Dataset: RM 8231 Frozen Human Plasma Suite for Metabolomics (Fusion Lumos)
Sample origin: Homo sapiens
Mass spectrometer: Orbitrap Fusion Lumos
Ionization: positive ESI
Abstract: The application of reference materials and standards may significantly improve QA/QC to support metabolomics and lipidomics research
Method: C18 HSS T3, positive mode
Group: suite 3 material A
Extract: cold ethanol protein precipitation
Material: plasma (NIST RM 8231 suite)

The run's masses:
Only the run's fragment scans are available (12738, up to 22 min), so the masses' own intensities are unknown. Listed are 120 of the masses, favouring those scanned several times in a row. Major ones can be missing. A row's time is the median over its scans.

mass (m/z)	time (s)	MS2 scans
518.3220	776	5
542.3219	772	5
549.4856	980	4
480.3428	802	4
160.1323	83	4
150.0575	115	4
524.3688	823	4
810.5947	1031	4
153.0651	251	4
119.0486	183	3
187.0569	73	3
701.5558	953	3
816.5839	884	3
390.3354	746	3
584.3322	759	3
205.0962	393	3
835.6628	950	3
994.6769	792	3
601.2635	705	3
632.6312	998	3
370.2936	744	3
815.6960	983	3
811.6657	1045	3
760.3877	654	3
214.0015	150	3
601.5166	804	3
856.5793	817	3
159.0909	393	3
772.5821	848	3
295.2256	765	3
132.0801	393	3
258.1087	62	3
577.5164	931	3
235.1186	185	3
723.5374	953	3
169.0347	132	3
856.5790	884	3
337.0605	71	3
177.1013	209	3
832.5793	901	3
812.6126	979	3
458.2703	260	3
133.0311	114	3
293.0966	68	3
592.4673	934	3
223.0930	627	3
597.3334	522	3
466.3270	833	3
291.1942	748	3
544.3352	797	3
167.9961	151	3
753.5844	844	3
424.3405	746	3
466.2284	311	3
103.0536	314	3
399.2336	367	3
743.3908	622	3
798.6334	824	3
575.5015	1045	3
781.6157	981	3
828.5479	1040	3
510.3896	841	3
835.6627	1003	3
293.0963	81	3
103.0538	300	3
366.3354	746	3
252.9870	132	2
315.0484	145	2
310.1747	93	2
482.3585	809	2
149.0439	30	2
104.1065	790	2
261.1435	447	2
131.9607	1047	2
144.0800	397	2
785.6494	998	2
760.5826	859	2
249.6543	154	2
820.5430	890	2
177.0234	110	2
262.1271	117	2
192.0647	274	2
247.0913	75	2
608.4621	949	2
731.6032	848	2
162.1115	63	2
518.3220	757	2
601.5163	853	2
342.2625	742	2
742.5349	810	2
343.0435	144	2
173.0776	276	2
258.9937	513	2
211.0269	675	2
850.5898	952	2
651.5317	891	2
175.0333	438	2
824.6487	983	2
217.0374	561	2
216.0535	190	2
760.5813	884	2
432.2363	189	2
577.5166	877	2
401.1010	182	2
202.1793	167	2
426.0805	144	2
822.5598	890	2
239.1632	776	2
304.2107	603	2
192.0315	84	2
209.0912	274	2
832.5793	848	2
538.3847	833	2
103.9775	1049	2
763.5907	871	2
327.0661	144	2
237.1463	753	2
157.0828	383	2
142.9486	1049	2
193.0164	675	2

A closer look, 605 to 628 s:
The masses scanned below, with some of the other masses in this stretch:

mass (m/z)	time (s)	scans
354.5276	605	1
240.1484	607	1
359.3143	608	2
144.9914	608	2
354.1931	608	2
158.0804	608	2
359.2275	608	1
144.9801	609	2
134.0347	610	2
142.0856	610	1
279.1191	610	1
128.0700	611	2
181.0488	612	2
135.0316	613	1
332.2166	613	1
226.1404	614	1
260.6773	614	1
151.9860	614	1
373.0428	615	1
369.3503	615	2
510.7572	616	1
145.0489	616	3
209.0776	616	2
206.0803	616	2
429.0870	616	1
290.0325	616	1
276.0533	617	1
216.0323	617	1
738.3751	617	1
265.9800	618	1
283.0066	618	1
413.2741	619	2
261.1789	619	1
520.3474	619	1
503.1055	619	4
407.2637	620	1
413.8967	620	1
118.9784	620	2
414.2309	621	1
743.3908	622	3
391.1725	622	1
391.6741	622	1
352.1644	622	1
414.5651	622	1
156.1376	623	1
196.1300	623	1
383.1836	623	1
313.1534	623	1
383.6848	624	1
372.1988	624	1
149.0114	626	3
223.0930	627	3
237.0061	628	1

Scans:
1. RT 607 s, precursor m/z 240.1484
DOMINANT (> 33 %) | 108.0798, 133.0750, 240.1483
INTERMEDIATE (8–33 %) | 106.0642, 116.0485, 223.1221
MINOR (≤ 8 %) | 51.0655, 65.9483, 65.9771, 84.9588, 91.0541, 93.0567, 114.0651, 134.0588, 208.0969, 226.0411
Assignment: Level 2: Ditolylguanidine | C15H17N3 | [M+H]+ | c1cccc(C)c1N=C(N)Nc1ccccc1C Stereochemistry is not determined. (Benzenoids > Benzene and substituted derivatives).
Peaks:
- 240.1483 = precursor
- 223.1221 = C15H15N2+
- 133.0750 = C8H9N2+
- 116.0485 = C8H6N+
- 108.0798 = C7H10N+
- 106.0642 = C7H8N+
- 91.0541 = C7H7+

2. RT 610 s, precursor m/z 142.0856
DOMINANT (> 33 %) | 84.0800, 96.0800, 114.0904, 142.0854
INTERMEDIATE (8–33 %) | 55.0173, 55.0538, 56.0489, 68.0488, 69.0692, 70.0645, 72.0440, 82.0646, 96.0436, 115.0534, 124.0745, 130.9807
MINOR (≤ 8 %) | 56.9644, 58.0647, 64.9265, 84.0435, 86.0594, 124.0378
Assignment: The ion is C7H12NO2+.
Peaks:
- 142.0854 = precursor
- 124.0745 = C7H10NO+
- 114.0904 = C6H12NO+
- 96.0800 = C6H10N+
- 96.0436 = C5H6NO+
- 86.0594 = C4H8NO+
- 84.0800 = C5H10N+
- 84.0435 = C4H6NO+
- 82.0646 = C5H8N+
- 72.0440 = C3H6NO+
- 70.0645 = C4H8N+
- 69.0692 = C5H9+
- 68.0488 = C4H6N+
- 58.0647 = C3H8N+
- 56.0489 = C3H6N+
- 55.0538 = C4H7+
- 55.0173 = C3H3O+

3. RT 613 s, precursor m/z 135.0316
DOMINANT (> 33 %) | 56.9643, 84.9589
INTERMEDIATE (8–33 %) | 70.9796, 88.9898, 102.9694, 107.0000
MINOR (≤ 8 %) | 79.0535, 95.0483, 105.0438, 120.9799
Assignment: Precursor loses C2H4 to 107.0000, C2H6O to 88.9898.

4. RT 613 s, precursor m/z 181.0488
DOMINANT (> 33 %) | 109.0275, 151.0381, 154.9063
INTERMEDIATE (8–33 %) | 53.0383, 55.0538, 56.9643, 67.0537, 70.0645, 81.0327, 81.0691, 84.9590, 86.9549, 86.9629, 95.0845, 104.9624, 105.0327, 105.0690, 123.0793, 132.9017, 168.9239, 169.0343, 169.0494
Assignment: Precursor loses CH2O to 151.0381. Small ions: 109.0275 C6H5O2+, 105.0690 C8H9+, 81.0327 C5H5O+, 67.0537 C5H7+, 55.0538 C4H7+, 53.0383 C4H5+.

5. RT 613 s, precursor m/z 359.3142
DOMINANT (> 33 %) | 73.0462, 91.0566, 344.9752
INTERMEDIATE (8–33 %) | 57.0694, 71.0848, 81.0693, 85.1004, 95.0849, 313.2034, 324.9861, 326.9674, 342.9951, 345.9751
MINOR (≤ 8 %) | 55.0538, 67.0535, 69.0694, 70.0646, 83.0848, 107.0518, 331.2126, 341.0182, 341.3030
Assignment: The ion is C21H43O4+. Some main peaks are unassigned, so the spectrum may be mixed.

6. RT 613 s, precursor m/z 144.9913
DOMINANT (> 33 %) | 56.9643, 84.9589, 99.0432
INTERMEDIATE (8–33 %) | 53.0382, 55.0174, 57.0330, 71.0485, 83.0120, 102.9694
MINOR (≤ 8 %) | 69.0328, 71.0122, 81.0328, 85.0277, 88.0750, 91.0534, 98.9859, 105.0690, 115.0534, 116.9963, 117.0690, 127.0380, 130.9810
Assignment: Small ions: 83.0120 C4H3O2+.

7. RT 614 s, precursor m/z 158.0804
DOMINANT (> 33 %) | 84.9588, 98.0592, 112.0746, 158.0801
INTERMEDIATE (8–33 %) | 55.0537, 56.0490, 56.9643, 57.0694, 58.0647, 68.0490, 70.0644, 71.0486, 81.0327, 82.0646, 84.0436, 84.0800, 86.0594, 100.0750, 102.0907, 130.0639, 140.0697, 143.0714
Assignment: Likely formula C7H11NO3 ([M+H]+, ion C7H12NO3+).
Peaks:
- 158.0801 = precursor
- 140.0697 = C7H10NO2+
- 112.0746 = C6H10NO+
- 102.0907 = C5H12NO+
- 100.0750 = C5H10NO+
- 98.0592 = C5H8NO+
- 86.0594 = C4H8NO+
- 84.0800 = C5H10N+
- 84.0436 = C4H6NO+
- 82.0646 = C5H8N+
- 81.0327 = C5H5O+
- 71.0486 = C4H7O+
- 70.0644 = C4H8N+
- 68.0490 = C4H6N+
- 58.0647 = C3H8N+
- 57.0694 = C4H9+
- 56.0490 = C3H6N+
- 55.0537 = C4H7+

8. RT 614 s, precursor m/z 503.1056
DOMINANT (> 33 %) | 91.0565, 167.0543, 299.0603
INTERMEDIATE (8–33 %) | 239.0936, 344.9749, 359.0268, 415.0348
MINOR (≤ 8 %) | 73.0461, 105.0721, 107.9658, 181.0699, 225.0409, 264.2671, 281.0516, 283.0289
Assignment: Reads as siloxane background ion.

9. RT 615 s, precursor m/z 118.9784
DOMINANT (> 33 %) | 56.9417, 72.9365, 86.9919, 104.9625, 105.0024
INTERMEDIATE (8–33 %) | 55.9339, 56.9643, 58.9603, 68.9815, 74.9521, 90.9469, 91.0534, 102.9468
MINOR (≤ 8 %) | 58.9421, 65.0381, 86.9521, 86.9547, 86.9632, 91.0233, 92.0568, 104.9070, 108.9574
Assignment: Probably not a sample metabolite as such: iron adduct ion, FeC2H7O2+.

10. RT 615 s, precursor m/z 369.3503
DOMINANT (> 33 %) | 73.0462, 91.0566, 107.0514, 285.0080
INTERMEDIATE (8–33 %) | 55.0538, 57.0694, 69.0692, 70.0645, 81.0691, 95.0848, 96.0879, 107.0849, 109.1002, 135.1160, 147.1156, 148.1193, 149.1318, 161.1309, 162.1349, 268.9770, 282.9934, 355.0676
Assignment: Small ions: 161.1309 C12H17+, 149.1318 C11H17+, 147.1156 C11H15+, 135.1160 C10H15+, 109.1002 C8H13+, 107.0849 C8H11+, 95.0848 C7H11+, 81.0691 C6H9+, 70.0645 C4H8N+, 69.0692 C5H9+, 57.0694 C4H9+, 55.0538 C4H7+.

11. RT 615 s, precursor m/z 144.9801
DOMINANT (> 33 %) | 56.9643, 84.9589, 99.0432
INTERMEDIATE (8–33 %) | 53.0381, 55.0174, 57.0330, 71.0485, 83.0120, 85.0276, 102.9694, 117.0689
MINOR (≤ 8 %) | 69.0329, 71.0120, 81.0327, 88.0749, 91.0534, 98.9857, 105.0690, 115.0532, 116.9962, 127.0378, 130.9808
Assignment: Precursor loses C2H2O to 102.9694, C2H4O2 to 84.9589. Small ions: 83.0120 C4H3O2+.

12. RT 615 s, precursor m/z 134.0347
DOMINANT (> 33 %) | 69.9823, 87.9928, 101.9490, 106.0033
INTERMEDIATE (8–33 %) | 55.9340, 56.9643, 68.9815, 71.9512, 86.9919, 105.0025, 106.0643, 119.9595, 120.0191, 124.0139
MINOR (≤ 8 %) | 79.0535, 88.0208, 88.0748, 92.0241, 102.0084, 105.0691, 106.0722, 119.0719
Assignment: Precursor loses C2H4 to 106.0033, C2H6O to 87.9928. Small ions: 79.0535 C6H7+.

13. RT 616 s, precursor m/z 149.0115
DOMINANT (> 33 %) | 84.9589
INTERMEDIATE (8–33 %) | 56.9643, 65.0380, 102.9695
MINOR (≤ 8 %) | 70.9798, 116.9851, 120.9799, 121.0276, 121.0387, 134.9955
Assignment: Probably not a sample metabolite as such: calcium adduct ion, CaC3H9O4+. This scan alone may not settle the call.

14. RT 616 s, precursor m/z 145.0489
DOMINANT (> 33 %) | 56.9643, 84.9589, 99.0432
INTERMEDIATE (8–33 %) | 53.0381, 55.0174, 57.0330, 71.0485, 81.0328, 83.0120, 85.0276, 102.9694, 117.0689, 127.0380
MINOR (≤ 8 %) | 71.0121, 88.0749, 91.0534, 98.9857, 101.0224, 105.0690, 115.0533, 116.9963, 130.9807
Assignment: The ion is C6H9O4+. Some main peaks are unassigned, so the spectrum may be mixed.

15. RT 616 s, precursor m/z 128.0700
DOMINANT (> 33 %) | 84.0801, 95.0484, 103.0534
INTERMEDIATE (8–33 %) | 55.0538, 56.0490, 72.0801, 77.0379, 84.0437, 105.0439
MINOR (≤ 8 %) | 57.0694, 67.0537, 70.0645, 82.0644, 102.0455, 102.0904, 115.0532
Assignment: The ion is C6H10NO2+.

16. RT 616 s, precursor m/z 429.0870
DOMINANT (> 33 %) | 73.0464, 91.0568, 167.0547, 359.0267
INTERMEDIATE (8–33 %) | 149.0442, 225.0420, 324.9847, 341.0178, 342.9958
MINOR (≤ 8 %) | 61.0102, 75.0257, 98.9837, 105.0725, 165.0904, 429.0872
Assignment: Reads as siloxane background ion.

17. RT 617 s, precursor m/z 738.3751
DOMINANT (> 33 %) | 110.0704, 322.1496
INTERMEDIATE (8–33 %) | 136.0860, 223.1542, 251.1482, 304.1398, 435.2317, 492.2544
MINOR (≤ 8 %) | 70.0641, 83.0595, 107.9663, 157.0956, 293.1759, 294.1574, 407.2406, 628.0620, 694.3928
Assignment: Small ions: 157.0956 C7H13N2O2+, 136.0860 C7H10N3+, 110.0704 C5H8N3+, 83.0595 C4H7N2+. Commonly read as 110.0704 (histidine immonium), though other structures fit.

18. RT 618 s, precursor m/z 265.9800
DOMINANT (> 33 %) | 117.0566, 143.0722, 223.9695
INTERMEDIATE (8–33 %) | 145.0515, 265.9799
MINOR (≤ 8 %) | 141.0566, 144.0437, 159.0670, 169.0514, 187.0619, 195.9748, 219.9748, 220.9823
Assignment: Best ion formula, uncertain: C11H9BrNO2+.
Peaks:
- 265.9799 = precursor
- 223.9695 = C9H7BrNO+
- 195.9748 = C8H7BrN+
- 145.0515 = C9H7NO+•
- 143.0722 = C10H9N+•
- 117.0566 = C8H7N+•

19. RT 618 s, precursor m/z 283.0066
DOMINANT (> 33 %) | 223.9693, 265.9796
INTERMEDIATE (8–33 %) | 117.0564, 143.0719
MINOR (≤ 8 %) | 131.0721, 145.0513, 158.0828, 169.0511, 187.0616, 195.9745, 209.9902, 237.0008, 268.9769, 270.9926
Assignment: [M+H]+ of C11H11BrN2O2; a weak lead is 5-Bromo-tryptophan, NC(Cc1c[nH]c2ccc(Br)cc12)C(=O)O or something close to it. Likely class: Indoles and derivatives.
Ranked candidates for C11H11BrN2O2 [M+H]+:
- 5-Bromo-tryptophan, NC(Cc1c[nH]c2ccc(Br)cc12)C(=O)O, p=22%
- 2-amino-3-(6-bromo-1H-indol-3-yl)propanoic acid, NC(Cc1c[nH]c2cc(Br)ccc12)C(=O)O, p=18%
- other, p=60%
Peaks:
- 265.9796 = C11H9BrNO2+
- 237.0008 = C10H10BrN2+
- 223.9693 = C9H7BrNO+
- 195.9745 = C8H7BrN+
- 143.0719 = C10H9N+•
- 117.0564 = C8H7N+•

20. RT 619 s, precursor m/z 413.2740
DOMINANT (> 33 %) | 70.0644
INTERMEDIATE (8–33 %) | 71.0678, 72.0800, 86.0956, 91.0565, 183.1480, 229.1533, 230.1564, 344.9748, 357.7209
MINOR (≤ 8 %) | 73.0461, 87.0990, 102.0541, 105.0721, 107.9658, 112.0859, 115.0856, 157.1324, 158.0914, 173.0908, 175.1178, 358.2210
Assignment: Likely formula C20H36N4O5 ([M+H]+, ion C20H37N4O5+). Likely class: Polypeptides.
Peaks:
- 229.1533 = C11H21N2O3+
- 183.1480 = C10H19N2O+
- 175.1178 = C6H15N4O2+
- 86.0956 = C5H12N+
- 72.0800 = C4H10N+
- 70.0644 = C4H8N+

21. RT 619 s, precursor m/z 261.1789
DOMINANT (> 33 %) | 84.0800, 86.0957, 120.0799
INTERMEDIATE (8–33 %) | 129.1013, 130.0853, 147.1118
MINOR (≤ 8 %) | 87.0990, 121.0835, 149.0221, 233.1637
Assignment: Best ion formula, uncertain: C12H25N2O4+.
Peaks:
- 147.1118 = C6H15N2O2+
- 130.0853 = C6H12NO2+
- 129.1013 = C6H13N2O+
- 120.0799 = C8H10N+
- 86.0957 = C5H12N+
- 84.0800 = C5H10N+

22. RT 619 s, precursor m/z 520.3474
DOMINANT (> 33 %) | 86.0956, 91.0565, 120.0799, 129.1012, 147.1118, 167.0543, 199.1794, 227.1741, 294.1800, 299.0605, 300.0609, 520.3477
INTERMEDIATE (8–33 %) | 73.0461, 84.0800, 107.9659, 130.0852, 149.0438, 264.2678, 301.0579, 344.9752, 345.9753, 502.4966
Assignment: Likely formula C27H45N5O5 ([M+H]+, ion C27H46N5O5+). Likely class: Polypeptides.
Peaks:
- 520.3477 = precursor
- 227.1741 = C12H23N2O2+
- 199.1794 = C11H23N2O+
- 167.0543 = C6H7N4O2+
- 147.1118 = C6H15N2O2+
- 130.0852 = C6H12NO2+
- 129.1012 = C6H13N2O+
- 120.0799 = C8H10N+
- 86.0956 = C5H12N+
- 84.0800 = C5H10N+

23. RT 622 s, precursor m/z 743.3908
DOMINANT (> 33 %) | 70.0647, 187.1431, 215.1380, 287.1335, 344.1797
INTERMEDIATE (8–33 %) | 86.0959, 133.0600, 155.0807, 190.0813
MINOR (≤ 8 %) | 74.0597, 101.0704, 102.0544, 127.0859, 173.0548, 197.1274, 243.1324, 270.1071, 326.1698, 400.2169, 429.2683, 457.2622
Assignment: Likely formula C32H54N8O12 ([M+H]+, ion C32H55N8O12+). Likely class: Carboxylic acids and derivatives.
Peaks:
- 400.2169 = C17H30N5O6+
- 215.1380 = C10H19N2O3+
- 197.1274 = C10H17N2O2+
- 187.1431 = C9H19N2O2+
- 155.0807 = C7H11N2O2+
- 133.0600 = C4H9N2O3+
- 127.0859 = C6H11N2O+
- 102.0544 = C4H8NO2+
- 86.0959 = C5H12N+
- 70.0647 = C4H8N+

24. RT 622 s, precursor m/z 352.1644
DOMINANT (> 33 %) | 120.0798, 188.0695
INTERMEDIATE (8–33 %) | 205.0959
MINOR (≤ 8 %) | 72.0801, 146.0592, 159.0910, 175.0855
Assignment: C20H21N3O3, seen as [M+H]+. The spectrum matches H-phe-trp-oh, NC(Cc1ccccc1)C(=O)NC(Cc1c[nH]c2ccccc12)C(=O)O (MSI level 2). (Organic acids and derivatives > Carboxylic acids and derivatives).
Peaks:
- 205.0959 = C11H13N2O2+
- 188.0695 = C11H10NO2+
- 175.0855 = C10H11N2O+
- 159.0910 = C10H11N2+ tryptophan immonium
- 146.0592 = C9H8NO+
- 120.0798 = C8H10N+ phenylalanine immonium

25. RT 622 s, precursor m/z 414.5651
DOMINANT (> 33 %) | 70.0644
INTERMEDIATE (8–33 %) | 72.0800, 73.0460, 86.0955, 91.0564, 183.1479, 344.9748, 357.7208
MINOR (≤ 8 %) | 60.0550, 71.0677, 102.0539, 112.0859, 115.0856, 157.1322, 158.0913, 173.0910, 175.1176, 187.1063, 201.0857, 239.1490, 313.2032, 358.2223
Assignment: Small ions: 86.0955 C5H12N+, 72.0800 C4H10N+, 70.0644 C4H8N+. Commonly read as 86.0955 (leucine or isoleucine immonium), 70.0644 (proline immonium), though other structures fit.

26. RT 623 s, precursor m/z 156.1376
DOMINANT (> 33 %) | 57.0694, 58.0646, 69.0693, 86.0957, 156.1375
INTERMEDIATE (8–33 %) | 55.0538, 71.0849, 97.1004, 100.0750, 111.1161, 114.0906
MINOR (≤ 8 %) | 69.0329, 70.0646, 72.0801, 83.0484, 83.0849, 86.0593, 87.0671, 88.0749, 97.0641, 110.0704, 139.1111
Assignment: The ion is C9H18NO+.
Peaks:
- 156.1375 = precursor
- 114.0906 = C6H12NO+
- 111.1161 = C8H15+
- 100.0750 = C5H10NO+
- 97.1004 = C7H13+
- 97.0641 = C6H9O+
- 86.0957 = C5H12N+
- 86.0593 = C4H8NO+
- 83.0849 = C6H11+
- 83.0484 = C5H7O+
- 72.0801 = C4H10N+
- 71.0849 = C5H11+
- 69.0693 = C5H9+
- 69.0329 = C4H5O+
- 58.0646 = C3H8N+
- 57.0694 = C4H9+
- 55.0538 = C4H7+

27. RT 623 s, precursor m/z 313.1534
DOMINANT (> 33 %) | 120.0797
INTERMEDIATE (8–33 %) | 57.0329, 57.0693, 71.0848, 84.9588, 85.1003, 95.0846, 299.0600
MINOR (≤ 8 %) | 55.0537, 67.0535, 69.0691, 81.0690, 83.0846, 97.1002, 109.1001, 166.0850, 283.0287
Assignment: Phe-Phe, NC(Cc1ccccc1)C(=O)NC(Cc1ccccc1)C(=O)O or a close isomer (C18H20N2O3, [M+H]+). Likely class: Carboxylic acids and derivatives.
Peaks:
- 166.0850 = C9H12NO2+
- 120.0797 = C8H10N+
- 95.0846 = C7H11+
- 85.1003 = C6H13+
- 83.0846 = C6H11+
- 81.0690 = C6H9+
- 71.0848 = C5H11+
- 69.0691 = C5H9+
- 57.0693 = C4H9+
- 57.0329 = C3H5O+

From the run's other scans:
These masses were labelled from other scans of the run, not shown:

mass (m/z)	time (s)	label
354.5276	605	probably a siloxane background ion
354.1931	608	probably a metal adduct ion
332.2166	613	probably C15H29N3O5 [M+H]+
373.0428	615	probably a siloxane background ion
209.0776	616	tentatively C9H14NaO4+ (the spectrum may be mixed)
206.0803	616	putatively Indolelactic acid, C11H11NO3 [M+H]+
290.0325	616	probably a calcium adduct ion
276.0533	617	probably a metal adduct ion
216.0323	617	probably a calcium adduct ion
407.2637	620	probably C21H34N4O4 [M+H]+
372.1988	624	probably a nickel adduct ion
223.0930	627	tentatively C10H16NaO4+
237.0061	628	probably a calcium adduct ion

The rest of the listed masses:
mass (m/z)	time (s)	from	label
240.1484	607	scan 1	putatively Ditolylguanidine, C15H17N3 [M+H]+, usually a lab contaminant
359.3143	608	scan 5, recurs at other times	probably C21H43O4+ (the spectrum may be mixed) (perhaps background, or a peak's tail)
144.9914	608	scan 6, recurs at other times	unassigned (perhaps background, or a peak's tail)
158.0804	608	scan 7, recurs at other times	probably C7H11NO3 [M+H]+ (perhaps background, or a peak's tail)
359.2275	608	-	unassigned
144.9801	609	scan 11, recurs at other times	unassigned (perhaps background, or a peak's tail)
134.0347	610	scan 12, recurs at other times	unassigned (perhaps background, or a peak's tail)
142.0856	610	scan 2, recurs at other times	C7H12NO2+ (perhaps background, or a peak's tail)
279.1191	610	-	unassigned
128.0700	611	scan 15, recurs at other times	probably C6H10NO2+ (perhaps background, or a peak's tail)
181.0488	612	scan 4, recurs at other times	unassigned (perhaps background, or a peak's tail)
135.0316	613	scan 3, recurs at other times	unassigned (perhaps background, or a peak's tail)
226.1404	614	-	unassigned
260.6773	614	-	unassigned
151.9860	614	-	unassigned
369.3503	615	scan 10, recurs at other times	unassigned (perhaps background, or a peak's tail)
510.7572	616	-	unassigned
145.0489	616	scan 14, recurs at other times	probably C6H9O4+ (the spectrum may be mixed) (perhaps background, or a peak's tail)
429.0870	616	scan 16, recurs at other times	probably a siloxane background ion (perhaps background, or a peak's tail)
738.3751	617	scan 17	unassigned
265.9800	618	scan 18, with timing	probably [M+H-NH3]+ of the molecule that gives 283.0066 (tentatively 5-Bromo-tryptophan or an isomer)
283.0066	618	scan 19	tentatively 5-Bromo-tryptophan or an isomer, C11H11BrN2O2 [M+H]+
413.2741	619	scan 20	probably C20H36N4O5 [M+H]+
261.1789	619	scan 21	tentatively C12H25N2O4+
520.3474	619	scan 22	probably C27H45N5O5 [M+H]+
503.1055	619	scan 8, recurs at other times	probably a siloxane background ion (perhaps background, or a peak's tail)
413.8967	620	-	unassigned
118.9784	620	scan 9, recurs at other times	probably an iron adduct ion (perhaps background, or a peak's tail)
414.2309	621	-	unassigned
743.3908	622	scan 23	probably C32H54N8O12 [M+H]+
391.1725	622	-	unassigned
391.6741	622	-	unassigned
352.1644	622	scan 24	putatively H-phe-trp-oh, C20H21N3O3 [M+H]+
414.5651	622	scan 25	unassigned
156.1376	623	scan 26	C9H18NO+
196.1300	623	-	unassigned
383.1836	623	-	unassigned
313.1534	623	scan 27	Phe-Phe or an isomer, C18H20N2O3 [M+H]+
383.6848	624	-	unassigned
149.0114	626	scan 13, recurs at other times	probably a calcium adduct ion (perhaps background, or a peak's tail)

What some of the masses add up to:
- At 618 s, 2 masses probably come from one molecule, tentatively 5-Bromo-tryptophan or an isomer (C11H11BrN2O2): 283.0066 [M+H]+ and 265.9800 [M+H-NH3]+.